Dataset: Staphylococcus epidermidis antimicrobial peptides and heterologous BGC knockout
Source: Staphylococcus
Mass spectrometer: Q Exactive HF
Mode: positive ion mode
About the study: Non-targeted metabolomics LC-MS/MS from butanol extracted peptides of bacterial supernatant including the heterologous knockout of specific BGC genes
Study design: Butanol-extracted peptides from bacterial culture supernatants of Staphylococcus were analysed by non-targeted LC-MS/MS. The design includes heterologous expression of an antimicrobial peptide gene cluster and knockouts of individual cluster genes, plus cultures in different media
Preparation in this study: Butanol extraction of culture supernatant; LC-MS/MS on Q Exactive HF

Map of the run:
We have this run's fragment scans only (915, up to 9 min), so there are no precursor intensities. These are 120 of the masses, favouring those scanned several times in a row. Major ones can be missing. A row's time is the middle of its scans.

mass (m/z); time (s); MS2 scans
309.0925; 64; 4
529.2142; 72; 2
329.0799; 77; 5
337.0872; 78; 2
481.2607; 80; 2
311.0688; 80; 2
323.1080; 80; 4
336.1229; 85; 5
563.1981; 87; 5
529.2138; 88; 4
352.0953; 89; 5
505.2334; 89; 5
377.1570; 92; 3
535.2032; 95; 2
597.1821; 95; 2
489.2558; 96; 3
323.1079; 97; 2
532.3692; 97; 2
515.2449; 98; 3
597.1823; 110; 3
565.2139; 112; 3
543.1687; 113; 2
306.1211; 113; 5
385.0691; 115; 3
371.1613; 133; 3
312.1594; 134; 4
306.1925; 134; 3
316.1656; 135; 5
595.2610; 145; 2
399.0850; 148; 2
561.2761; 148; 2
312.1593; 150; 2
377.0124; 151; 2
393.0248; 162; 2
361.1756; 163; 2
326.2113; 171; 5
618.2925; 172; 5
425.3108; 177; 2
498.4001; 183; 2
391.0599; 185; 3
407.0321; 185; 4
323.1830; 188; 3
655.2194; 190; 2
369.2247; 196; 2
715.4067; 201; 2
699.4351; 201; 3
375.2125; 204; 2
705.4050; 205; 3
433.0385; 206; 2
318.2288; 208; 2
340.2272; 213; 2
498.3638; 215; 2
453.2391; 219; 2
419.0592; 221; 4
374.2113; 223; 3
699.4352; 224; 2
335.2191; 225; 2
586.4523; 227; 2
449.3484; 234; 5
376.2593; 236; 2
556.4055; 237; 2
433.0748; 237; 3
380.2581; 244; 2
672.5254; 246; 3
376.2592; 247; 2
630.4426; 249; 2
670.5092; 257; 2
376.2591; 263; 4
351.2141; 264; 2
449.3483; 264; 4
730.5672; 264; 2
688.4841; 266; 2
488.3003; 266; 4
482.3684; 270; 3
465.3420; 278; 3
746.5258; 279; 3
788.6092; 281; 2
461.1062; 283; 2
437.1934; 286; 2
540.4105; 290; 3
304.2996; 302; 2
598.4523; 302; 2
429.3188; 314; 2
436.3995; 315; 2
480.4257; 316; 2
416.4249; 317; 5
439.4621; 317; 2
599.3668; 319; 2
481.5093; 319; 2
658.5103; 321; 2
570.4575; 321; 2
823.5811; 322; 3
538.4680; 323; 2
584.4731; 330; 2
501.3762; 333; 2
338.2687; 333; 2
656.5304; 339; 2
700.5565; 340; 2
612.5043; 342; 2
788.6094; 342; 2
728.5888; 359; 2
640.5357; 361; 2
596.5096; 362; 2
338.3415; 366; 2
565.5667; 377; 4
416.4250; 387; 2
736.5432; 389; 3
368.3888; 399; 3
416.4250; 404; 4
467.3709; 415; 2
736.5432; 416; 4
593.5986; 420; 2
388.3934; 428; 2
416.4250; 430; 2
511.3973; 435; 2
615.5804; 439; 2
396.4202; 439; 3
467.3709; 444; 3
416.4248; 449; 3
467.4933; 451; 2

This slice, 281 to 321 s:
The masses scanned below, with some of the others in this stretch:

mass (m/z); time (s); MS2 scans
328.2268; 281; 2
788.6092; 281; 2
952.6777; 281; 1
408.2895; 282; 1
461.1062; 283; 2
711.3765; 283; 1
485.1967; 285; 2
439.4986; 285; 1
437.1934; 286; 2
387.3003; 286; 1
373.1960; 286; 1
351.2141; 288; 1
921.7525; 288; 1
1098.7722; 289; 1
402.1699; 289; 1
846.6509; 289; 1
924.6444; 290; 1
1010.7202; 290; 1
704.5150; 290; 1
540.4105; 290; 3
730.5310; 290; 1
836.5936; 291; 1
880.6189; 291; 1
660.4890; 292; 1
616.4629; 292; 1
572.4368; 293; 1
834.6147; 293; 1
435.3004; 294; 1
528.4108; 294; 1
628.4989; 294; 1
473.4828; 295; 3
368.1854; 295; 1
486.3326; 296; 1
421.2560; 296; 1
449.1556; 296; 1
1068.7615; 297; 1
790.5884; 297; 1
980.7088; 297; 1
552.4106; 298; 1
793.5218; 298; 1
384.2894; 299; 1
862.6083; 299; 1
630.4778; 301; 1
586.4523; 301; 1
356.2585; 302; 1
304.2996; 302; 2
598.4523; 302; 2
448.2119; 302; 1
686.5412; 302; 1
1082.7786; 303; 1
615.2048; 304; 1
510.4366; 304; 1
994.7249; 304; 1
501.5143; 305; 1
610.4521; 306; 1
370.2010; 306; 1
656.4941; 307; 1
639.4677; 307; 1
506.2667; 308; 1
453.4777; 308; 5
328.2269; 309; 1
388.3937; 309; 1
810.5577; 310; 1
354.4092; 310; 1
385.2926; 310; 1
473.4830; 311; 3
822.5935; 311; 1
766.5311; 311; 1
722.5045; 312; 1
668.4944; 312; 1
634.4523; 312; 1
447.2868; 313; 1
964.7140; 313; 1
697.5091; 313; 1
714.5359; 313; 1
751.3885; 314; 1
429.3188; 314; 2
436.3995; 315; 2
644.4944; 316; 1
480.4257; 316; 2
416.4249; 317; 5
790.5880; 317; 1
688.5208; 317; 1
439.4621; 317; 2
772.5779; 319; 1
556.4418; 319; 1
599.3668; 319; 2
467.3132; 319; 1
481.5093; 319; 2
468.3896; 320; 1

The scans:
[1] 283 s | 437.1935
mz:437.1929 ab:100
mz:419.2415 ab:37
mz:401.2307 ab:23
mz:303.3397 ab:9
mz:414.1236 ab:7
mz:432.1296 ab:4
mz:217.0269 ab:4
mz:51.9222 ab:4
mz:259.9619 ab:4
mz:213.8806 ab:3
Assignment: Ion formula probably C24H30NaO6+. This ion alone may not settle the call.

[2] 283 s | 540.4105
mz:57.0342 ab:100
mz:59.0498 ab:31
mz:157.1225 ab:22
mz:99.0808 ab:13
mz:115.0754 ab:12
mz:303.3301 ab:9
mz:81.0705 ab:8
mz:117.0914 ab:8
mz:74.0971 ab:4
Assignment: Ion C27H58NO9+, likely [M+NH4]+ of C27H54O9; structure open. Confidence 0.88.
Possible structures for C27H54O9 [M+NH4]+ (probability):
C=CCOCC(C)OCC(C)OCC(C)OCC(C)OCC(C)OCC(C)OCC(C)OCC(C)O (in silico): 0.19
C=CCOC(C)COC(C)COC(C)COC(C)COC(C)COC(C)COC(C)COC(C)CO (in silico): 0.03
something else: 0.78
Peak formulas, by exact mass:
157.1225 C9H17O2+
117.0914 C6H13O2+
115.0754 C6H11O2+
99.0808 C6H11O+
81.0705 C6H9+
59.0498 C3H7O+
57.0342 C3H5O+

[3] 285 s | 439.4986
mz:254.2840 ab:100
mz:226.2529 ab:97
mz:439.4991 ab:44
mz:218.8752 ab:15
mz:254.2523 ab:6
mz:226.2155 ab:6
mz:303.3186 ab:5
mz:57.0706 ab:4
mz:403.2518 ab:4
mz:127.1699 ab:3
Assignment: Ion C29H63N2+, likely [M+H]+ of C29H62N2; structure open. Confidence 0.87.
Peak formulas, by exact mass:
439.4991 precursor
254.2840 C17H36N+
226.2529 C15H32N+
57.0706 C4H9+

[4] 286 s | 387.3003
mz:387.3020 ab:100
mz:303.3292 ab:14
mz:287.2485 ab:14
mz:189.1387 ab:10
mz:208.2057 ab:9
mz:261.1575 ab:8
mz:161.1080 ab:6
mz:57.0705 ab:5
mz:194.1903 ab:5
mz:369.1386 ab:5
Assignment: Ion formula probably C24H39N2O2+. Confidence 0.51.
Possible structures for C24H38N2O2 [M+H]+ (probability):
CC1(C)CCC(CN2CCN(C(=O)OC(C)(C)C)CC2)C(c2ccccc2)C1: 0.11
something else: 0.89
Peak formulas, by exact mass:
387.3020 precursor
287.2485 C19H31N2+
208.2057 C14H26N+
194.1903 C13H24N+
189.1387 C12H17N2+
161.1080 C10H13N2+
57.0705 C4H9+

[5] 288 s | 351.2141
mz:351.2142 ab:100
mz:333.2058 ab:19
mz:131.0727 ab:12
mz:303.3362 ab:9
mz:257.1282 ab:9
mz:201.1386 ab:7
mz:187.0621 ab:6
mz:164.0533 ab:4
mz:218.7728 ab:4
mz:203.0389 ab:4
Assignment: No confident formula. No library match.

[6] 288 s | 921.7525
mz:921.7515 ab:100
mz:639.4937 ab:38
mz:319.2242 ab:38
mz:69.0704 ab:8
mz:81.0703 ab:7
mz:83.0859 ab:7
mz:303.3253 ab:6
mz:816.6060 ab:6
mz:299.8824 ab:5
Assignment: Ion formula probably C57H102NaO7+. Confidence 0.80.
Peak formulas, by exact mass:
921.7515 precursor
319.2242 C18H32NaO3+
83.0859 C6H11+
81.0703 C6H9+
69.0704 C5H9+

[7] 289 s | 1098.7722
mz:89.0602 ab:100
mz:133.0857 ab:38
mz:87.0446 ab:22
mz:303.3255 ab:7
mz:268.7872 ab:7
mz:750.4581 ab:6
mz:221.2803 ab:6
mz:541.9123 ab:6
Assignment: Small ions: 133.0857 C6H13O3+, 89.0602 C4H9O2+, 87.0446 C4H7O2+. No confident formula. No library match.

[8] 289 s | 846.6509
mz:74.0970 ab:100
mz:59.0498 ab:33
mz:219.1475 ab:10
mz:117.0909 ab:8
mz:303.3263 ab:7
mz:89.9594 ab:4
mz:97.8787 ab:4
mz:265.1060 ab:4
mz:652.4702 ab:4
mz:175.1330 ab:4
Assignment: Small ions: 117.0909 C6H13O2+, 74.0970 C4H12N+. No confident formula. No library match.

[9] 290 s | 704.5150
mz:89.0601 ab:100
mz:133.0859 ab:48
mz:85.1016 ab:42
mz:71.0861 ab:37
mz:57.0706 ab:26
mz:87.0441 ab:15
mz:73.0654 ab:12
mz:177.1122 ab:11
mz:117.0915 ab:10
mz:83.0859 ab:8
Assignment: [M+NH4]+ of C34H70O13; a weak lead is CCCCCCCCCCOCCOCCOCCOCCOCCOCCOCCOCCOCCOCCOCCOCCO or something close to it. Confidence 0.57.
Peak formulas, by exact mass:
177.1122 C8H17O4+
133.0859 C6H13O3+
117.0915 C6H13O2+
89.0601 C4H9O2+
87.0441 C4H7O2+
85.1016 C6H13+
83.0859 C6H11+
73.0654 C4H9O+
71.0861 C5H11+
57.0706 C4H9+

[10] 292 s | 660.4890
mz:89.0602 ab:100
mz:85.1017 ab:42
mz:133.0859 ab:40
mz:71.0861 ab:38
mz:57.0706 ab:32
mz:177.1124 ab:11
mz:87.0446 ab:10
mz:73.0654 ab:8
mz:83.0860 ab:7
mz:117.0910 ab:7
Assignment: [M+NH4]+ of C32H66O12; a weak lead is CCCCCCCCCCOCCOCCOCCOCCOCCOCCOCCOCCOCCOCCOCCO or something close to it. Confidence 0.61.
Peak formulas, by exact mass:
177.1124 C8H17O4+
133.0859 C6H13O3+
117.0910 C6H13O2+
89.0602 C4H9O2+
87.0446 C4H7O2+
85.1017 C6H13+
83.0860 C6H11+
73.0654 C4H9O+
71.0861 C5H11+
57.0706 C4H9+

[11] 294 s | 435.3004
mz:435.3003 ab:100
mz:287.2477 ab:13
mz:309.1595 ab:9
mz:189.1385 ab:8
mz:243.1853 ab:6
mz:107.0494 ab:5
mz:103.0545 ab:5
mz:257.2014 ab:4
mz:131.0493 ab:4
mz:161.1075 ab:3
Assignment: The ion is C28H39N2O2+. Confidence 0.98.
Peak formulas, by exact mass:
435.3003 precursor
309.1595 C19H21N2O2+
257.2014 C17H25N2+
243.1853 C16H23N2+
189.1385 C12H17N2+
161.1075 C10H13N2+
131.0493 C9H7O+
107.0494 C7H7O+
103.0545 C8H7+

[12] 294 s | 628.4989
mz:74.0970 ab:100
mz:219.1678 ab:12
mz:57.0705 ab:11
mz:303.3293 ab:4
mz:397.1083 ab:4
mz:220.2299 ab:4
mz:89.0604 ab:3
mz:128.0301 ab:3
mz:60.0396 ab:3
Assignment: Ion formula probably C32H70NO10+. This spectrum alone may not be enough to confirm it. Confidence 0.66.
Peak formulas, by exact mass:
57.0705 C4H9+

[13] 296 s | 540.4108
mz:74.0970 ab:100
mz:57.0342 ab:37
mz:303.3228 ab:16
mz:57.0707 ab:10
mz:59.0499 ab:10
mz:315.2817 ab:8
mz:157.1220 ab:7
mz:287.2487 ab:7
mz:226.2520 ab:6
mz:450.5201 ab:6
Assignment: The ion is C27H58NO9+. A better scan would help confirm this. Confidence 0.93.
Peak formulas, by exact mass:
157.1220 C9H17O2+
59.0499 C3H7O+
57.0707 C4H9+
57.0342 C3H5O+

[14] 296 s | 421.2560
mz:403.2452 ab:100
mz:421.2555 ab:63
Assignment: Ion formula probably C22H38NaO6+. Confidence 0.89.
Peak formulas, by exact mass:
421.2555 precursor
403.2452 C22H36NaO5+

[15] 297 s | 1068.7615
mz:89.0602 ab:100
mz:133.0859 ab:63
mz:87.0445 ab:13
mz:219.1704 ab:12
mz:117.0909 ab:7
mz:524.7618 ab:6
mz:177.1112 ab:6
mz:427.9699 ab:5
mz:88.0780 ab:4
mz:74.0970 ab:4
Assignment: Small ions: 133.0859 C6H13O3+, 117.0909 C6H13O2+, 89.0602 C4H9O2+, 87.0445 C4H7O2+. No confident formula. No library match.

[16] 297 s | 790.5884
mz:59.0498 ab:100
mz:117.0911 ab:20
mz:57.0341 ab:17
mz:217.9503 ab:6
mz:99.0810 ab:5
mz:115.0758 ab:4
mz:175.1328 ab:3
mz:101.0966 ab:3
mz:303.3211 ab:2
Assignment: [M+NH4]+ of C39H80O14; a weak lead is CC(O)COC(C)COC(C)COC(C)COC(C)COC(C)COC(C)COC(C)COC(C)COC(C)COC(C)COC(C)COC(C)CO or something close to it. Confidence 0.53. Class: Organooxygen compounds.
Possible structures for C39H80O14 [M+NH4]+ (probability):
CC(O)COC(C)COC(C)COC(C)COC(C)COC(C)COC(C)COC(C)COC(C)COC(C)COC(C)COC(C)COC(C)CO: 0.44
something else: 0.56
Peak formulas, by exact mass:
117.0911 C6H13O2+
99.0810 C6H11O+
59.0498 C3H7O+
57.0341 C3H5O+

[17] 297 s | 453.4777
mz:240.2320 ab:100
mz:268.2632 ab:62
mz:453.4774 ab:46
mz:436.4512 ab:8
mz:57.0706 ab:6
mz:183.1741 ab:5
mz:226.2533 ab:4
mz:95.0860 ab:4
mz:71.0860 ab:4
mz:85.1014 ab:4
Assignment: Ion C29H61N2O+, likely [M+H]+ of C29H60N2O; structure open. Confidence 0.81.
Peak formulas, by exact mass:
453.4774 precursor
436.4512 C29H58NO+
268.2632 C17H34NO+
240.2320 C15H30NO+
226.2533 C15H32N+
183.1741 C12H23O+
95.0860 C7H11+
57.0706 C4H9+

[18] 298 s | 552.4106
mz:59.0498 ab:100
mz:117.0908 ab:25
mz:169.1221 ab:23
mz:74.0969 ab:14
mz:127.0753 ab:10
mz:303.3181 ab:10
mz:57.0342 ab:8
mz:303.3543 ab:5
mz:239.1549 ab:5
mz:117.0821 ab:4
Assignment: Small ions: 127.0753 C7H11O2+, 117.0908 C6H13O2+, 74.0969 C4H12N+. No confident formula. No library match.

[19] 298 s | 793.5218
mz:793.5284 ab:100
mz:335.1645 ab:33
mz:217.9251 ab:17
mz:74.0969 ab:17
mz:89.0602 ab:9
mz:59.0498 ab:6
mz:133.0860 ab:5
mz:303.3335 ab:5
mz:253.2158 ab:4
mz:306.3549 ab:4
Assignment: Small ions: 133.0860 C6H13O3+, 89.0602 C4H9O2+, 74.0969 C4H12N+. No confident formula. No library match.

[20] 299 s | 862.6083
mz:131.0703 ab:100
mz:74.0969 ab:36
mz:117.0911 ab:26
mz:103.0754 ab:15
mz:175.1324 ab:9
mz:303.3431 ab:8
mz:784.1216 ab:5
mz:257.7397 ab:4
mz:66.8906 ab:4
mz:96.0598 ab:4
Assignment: Ion formula probably C42H88NO16+. Confidence 0.57.
Peak formulas, by exact mass:
175.1324 C9H19O3+
131.0703 C6H11O3+
117.0911 C6H13O2+
103.0754 C5H11O2+

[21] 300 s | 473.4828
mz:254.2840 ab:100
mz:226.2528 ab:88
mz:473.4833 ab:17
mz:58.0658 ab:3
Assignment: Ion C32H61N2+; neutral C32H60N2, RDBE 4; structure open.
Peak formulas, by exact mass:
473.4833 precursor
254.2840 C17H36N+
226.2528 C15H32N+

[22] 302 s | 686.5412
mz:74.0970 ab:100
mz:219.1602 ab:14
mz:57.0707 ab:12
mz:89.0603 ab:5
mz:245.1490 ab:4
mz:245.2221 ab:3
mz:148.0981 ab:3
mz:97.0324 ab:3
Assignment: Ion formula probably C35H76NO11+. Confidence 0.57.
Peak formulas, by exact mass:
219.1602 C11H23O4+
89.0603 C4H9O2+
57.0707 C4H9+

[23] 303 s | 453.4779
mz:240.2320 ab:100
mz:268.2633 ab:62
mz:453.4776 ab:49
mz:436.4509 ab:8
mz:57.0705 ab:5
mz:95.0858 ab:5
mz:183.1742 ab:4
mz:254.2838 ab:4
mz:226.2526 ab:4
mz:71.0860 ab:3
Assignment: Ion C29H61N2O+, likely [M+H]+ of C29H60N2O; structure open. Confidence 0.81.
Peak formulas, by exact mass:
453.4776 precursor
268.2633 C17H34NO+
254.2838 C17H36N+
240.2320 C15H30NO+
183.1742 C12H23O+
95.0858 C7H11+
57.0705 C4H9+

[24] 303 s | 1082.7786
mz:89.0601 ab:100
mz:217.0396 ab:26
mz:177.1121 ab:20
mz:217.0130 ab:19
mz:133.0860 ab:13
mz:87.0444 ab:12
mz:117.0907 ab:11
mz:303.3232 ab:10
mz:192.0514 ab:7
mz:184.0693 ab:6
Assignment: Small ions: 133.0860 C6H13O3+, 89.0601 C4H9O2+, 87.0444 C4H7O2+. No confident formula. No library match.

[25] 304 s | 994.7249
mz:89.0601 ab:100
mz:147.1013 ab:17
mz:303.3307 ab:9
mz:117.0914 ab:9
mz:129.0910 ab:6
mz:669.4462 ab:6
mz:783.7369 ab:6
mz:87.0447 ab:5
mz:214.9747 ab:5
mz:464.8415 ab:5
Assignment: Small ions: 129.0910 C7H13O2+, 117.0914 C6H13O2+, 89.0601 C4H9O2+, 87.0447 C4H7O2+. No confident formula. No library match.

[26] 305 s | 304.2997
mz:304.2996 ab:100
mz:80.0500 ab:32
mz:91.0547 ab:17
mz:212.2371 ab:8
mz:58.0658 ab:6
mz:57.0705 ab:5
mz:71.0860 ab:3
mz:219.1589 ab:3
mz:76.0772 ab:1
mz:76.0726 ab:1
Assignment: [M]+ of C21H38N; a weak lead is Benzododecinium, CCCCCCCCCCCC[N+](C)(C)Cc1ccccc1 or something close to it. Confidence 0.70.
Peak formulas, by exact mass:
304.2996 precursor
212.2371 C14H30N+
91.0547 C7H7+
80.0500 C5H6N+
71.0860 C5H11+
58.0658 C3H8N+
57.0705 C4H9+

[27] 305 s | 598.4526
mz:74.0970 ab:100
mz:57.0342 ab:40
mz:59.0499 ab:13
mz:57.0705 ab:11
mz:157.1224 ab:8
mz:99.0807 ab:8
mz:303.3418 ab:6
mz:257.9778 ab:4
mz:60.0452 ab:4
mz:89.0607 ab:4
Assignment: Small ions: 157.1224 C9H17O2+, 99.0807 C6H11O+, 74.0970 C4H12N+. No confident formula. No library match.

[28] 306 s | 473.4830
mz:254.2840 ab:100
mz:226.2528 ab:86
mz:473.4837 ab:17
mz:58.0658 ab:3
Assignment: Formula only (level 4): ion C32H61N2+; adduct uncertain.
Peak formulas, by exact mass:
473.4837 precursor
254.2840 C17H36N+
226.2528 C15H32N+

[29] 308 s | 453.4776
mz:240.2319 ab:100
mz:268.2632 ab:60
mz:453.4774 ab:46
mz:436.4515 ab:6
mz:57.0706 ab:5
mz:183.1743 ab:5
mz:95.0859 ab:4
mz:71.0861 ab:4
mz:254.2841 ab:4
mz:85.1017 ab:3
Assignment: Ion C29H61N2O+, likely [M+H]+ of C29H60N2O; structure open. Confidence 0.81.
Peak formulas, by exact mass:
453.4774 precursor
436.4515 C29H58NO+
268.2632 C17H34NO+
240.2319 C15H30NO+
183.1743 C12H23O+
95.0859 C7H11+
71.0861 C5H11+
57.0706 C4H9+

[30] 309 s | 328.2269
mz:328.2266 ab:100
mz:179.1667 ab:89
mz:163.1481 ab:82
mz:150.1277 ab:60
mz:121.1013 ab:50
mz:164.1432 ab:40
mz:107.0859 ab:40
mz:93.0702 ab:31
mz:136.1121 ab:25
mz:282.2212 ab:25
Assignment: Ion C21H30NO2+, likely [M+H]+ of C21H29NO2; structure open. Confidence 0.88.
Peak formulas, by exact mass:
328.2266 precursor
164.1432 C11H18N+
163.1481 C12H19+
150.1277 C10H16N+
136.1121 C9H14N+
121.1013 C9H13+
107.0859 C8H11+
93.0702 C7H9+

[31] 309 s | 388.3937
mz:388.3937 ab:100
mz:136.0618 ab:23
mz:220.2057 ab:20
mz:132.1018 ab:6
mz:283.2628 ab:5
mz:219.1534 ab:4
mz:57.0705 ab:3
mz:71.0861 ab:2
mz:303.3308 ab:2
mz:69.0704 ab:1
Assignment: Ion formula probably C27H50N+.

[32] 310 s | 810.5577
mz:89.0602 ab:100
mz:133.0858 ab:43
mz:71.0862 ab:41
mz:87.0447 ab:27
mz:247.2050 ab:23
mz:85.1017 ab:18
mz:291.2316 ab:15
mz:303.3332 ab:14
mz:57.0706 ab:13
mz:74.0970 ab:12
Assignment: Ion C41H80NO14+, likely [M+NH4]+ of C41H76O14; structure open. Confidence 0.93.
Possible structures for C41H76O14 [M+NH4]+ (probability):
CCCCCCCCCc1ccc(OCCOCCOCCOCCOCCOCCOCCOCCOCCOCCOCCOCCOCCO)cc1: 0.46
CCCCCCC(C)(C)c1ccc(OCCOCCOCCOCCOCCOCCOCCOCCOCCOCCOCCOCCOCCO)cc1: 0.07
CCC(C)CCC(CC)c1ccc(OCCOCCOCCOCCOCCOCCOCCOCCOCCOCCOCCOCCOCCO)cc1: 0.05
CCCCCC(C)(CC)c1ccc(OCCOCCOCCOCCOCCOCCOCCOCCOCCOCCOCCOCCOCCO)cc1: 0.04
something else: 0.38
Peak formulas, by exact mass:
291.2316 C19H31O2+
133.0858 C6H13O3+
89.0602 C4H9O2+
87.0447 C4H7O2+
85.1017 C6H13+
71.0862 C5H11+
57.0706 C4H9+

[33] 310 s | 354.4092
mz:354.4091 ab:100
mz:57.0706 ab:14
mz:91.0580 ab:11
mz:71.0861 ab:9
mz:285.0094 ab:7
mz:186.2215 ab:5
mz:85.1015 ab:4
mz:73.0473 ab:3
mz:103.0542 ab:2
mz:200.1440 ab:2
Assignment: The ion is C24H52N+. Confidence 0.97. Class: Organonitrogen compounds.
Peak formulas, by exact mass:
354.4091 precursor
186.2215 C12H28N+
85.1015 C6H13+
71.0861 C5H11+
57.0706 C4H9+

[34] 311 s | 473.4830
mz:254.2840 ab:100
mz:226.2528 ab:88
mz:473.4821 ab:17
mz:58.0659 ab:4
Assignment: Precursor ion composition C32H61N2+; no structure assigned.
Peak formulas, by exact mass:
473.4821 precursor
254.2840 C17H36N+
226.2528 C15H32N+

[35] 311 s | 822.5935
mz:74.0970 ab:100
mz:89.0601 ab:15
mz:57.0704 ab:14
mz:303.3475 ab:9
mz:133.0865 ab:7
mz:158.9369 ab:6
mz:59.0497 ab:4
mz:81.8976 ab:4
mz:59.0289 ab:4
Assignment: Small ions: 133.0865 C6H13O3+, 89.0601 C4H9O2+, 74.0970 C4H12N+, 57.0704 C4H9+. No confident formula. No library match.

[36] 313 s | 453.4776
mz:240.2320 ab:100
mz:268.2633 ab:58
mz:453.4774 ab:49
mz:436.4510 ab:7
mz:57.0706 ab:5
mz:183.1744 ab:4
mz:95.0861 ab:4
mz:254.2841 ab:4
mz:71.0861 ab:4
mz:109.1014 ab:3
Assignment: Ion C29H61N2O+, likely [M+H]+ of C29H60N2O; structure open. Confidence 0.81.
Peak formulas, by exact mass:
453.4774 precursor
436.4510 C29H58NO+
268.2633 C17H34NO+
240.2320 C15H30NO+
183.1744 C12H23O+
95.0861 C7H11+
57.0706 C4H9+

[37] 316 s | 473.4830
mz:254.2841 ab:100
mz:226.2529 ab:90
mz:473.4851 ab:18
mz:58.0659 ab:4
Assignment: Precursor ion composition C32H61N2+; no structure assigned.
Peak formulas, by exact mass:
473.4851 precursor
254.2841 C17H36N+
226.2529 C15H32N+

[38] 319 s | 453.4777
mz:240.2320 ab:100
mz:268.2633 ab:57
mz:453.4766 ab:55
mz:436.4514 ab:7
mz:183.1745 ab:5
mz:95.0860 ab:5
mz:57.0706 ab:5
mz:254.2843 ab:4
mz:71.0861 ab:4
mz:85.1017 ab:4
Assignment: Ion C29H61N2O+, likely [M+H]+ of C29H60N2O; structure open. Confidence 0.81.
Peak formulas, by exact mass:
453.4766 precursor
436.4514 C29H58NO+
268.2633 C17H34NO+
254.2843 C17H36N+
240.2320 C15H30NO+
183.1745 C12H23O+
95.0860 C7H11+
71.0861 C5H11+
57.0706 C4H9+

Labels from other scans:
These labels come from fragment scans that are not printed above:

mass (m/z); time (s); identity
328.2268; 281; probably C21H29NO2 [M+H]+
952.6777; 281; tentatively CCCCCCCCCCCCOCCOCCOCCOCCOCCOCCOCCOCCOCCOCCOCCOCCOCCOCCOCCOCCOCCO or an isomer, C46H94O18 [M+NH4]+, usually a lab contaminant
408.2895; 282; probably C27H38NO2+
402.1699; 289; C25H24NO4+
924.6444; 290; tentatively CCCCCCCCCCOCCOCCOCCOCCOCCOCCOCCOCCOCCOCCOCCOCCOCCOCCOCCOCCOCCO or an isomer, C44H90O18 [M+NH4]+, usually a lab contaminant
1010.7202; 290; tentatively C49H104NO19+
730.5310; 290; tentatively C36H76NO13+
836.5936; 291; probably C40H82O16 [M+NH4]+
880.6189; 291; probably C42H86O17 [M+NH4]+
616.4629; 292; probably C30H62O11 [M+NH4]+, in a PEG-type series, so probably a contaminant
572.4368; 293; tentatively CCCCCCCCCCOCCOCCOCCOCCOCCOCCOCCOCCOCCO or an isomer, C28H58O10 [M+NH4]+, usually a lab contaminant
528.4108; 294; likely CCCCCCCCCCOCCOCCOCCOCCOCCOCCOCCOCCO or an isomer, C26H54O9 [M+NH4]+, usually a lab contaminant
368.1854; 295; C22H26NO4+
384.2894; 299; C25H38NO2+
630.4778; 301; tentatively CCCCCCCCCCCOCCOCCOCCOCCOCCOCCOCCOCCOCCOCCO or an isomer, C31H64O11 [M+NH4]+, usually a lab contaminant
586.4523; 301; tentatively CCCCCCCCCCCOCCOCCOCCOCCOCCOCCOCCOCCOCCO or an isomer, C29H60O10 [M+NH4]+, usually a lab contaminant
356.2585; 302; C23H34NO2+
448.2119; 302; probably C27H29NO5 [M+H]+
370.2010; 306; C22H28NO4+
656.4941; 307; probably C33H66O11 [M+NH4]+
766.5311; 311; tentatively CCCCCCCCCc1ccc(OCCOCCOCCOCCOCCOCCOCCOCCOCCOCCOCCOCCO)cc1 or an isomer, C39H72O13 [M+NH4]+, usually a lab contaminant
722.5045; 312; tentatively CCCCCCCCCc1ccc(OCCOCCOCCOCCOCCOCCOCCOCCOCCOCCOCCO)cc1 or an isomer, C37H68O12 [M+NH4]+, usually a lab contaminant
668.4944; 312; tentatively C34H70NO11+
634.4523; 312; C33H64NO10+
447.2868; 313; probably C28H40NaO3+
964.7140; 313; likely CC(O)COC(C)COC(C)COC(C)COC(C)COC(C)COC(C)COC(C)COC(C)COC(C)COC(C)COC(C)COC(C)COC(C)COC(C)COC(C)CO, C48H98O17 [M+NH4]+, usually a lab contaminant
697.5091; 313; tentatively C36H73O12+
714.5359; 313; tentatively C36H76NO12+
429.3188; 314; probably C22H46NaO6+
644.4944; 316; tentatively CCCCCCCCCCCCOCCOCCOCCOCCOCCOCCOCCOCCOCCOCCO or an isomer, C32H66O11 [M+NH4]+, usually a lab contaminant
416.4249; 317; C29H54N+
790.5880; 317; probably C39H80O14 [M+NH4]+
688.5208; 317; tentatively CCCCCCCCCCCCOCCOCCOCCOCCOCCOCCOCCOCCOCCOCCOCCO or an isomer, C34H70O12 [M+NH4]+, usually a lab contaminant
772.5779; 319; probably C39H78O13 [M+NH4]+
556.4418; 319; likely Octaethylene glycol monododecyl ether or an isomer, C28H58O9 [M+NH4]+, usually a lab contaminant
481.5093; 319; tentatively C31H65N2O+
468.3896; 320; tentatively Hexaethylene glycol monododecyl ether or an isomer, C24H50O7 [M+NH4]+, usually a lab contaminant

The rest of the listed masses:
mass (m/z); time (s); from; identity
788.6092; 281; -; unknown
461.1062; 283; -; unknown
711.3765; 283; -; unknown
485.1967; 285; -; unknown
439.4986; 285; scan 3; probably C29H62N2 [M+H]+
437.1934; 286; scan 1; tentatively C24H30NaO6+
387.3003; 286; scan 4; tentatively C24H39N2O2+
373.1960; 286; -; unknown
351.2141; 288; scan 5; unknown
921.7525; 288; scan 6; tentatively C57H102NaO7+
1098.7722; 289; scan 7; unknown
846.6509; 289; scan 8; unknown
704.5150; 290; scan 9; tentatively CCCCCCCCCCOCCOCCOCCOCCOCCOCCOCCOCCOCCOCCOCCOCCO or an isomer, C34H70O13 [M+NH4]+, usually a lab contaminant
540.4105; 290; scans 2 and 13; probably C27H54O9 [M+NH4]+
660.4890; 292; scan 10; tentatively CCCCCCCCCCOCCOCCOCCOCCOCCOCCOCCOCCOCCOCCOCCO or an isomer, C32H66O12 [M+NH4]+, usually a lab contaminant
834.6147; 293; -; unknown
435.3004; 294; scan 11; C28H39N2O2+
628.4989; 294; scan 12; tentatively C32H70NO10+
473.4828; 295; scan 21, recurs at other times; C32H61N2+ (perhaps background, or a peak's tail)
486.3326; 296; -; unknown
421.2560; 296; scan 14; tentatively C22H38NaO6+
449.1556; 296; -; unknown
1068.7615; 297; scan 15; unknown
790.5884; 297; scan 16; tentatively CC(O)COC(C)COC(C)COC(C)COC(C)COC(C)COC(C)COC(C)COC(C)COC(C)COC(C)COC(C)COC(C)CO or an isomer, C39H80O14 [M+NH4]+, usually a lab contaminant
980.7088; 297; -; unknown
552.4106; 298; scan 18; unknown
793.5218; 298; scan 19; unknown
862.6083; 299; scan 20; tentatively C42H88NO16+
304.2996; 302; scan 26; tentatively Benzododecinium or an isomer, C21H38N [M]+, usually a lab contaminant
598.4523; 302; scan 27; unknown
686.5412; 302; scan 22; tentatively C35H76NO11+
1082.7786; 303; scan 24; unknown
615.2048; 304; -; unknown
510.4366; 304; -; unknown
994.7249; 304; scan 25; unknown
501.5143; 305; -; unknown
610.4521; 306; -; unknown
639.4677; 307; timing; probably [M+H]+ of the molecule that gives 656.4941 (C33H66O11)
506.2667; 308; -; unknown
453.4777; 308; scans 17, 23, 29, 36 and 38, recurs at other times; probably C29H60N2O [M+H]+ (perhaps background, or a peak's tail)
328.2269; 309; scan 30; probably C21H29NO2 [M+H]+
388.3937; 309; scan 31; tentatively C27H50N+
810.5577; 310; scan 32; probably C41H76O14 [M+NH4]+
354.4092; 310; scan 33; C24H52N+
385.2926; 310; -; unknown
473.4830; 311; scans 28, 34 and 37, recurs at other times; C32H61N2+ (perhaps background, or a peak's tail)
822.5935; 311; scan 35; unknown
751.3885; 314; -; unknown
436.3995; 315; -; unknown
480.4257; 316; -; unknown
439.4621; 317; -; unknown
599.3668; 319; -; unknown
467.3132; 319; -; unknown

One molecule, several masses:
- At 307 s, 2 masses probably come from one molecule, C33H66O11: 656.4941 [M+NH4]+ and 639.4677 [M+H]+.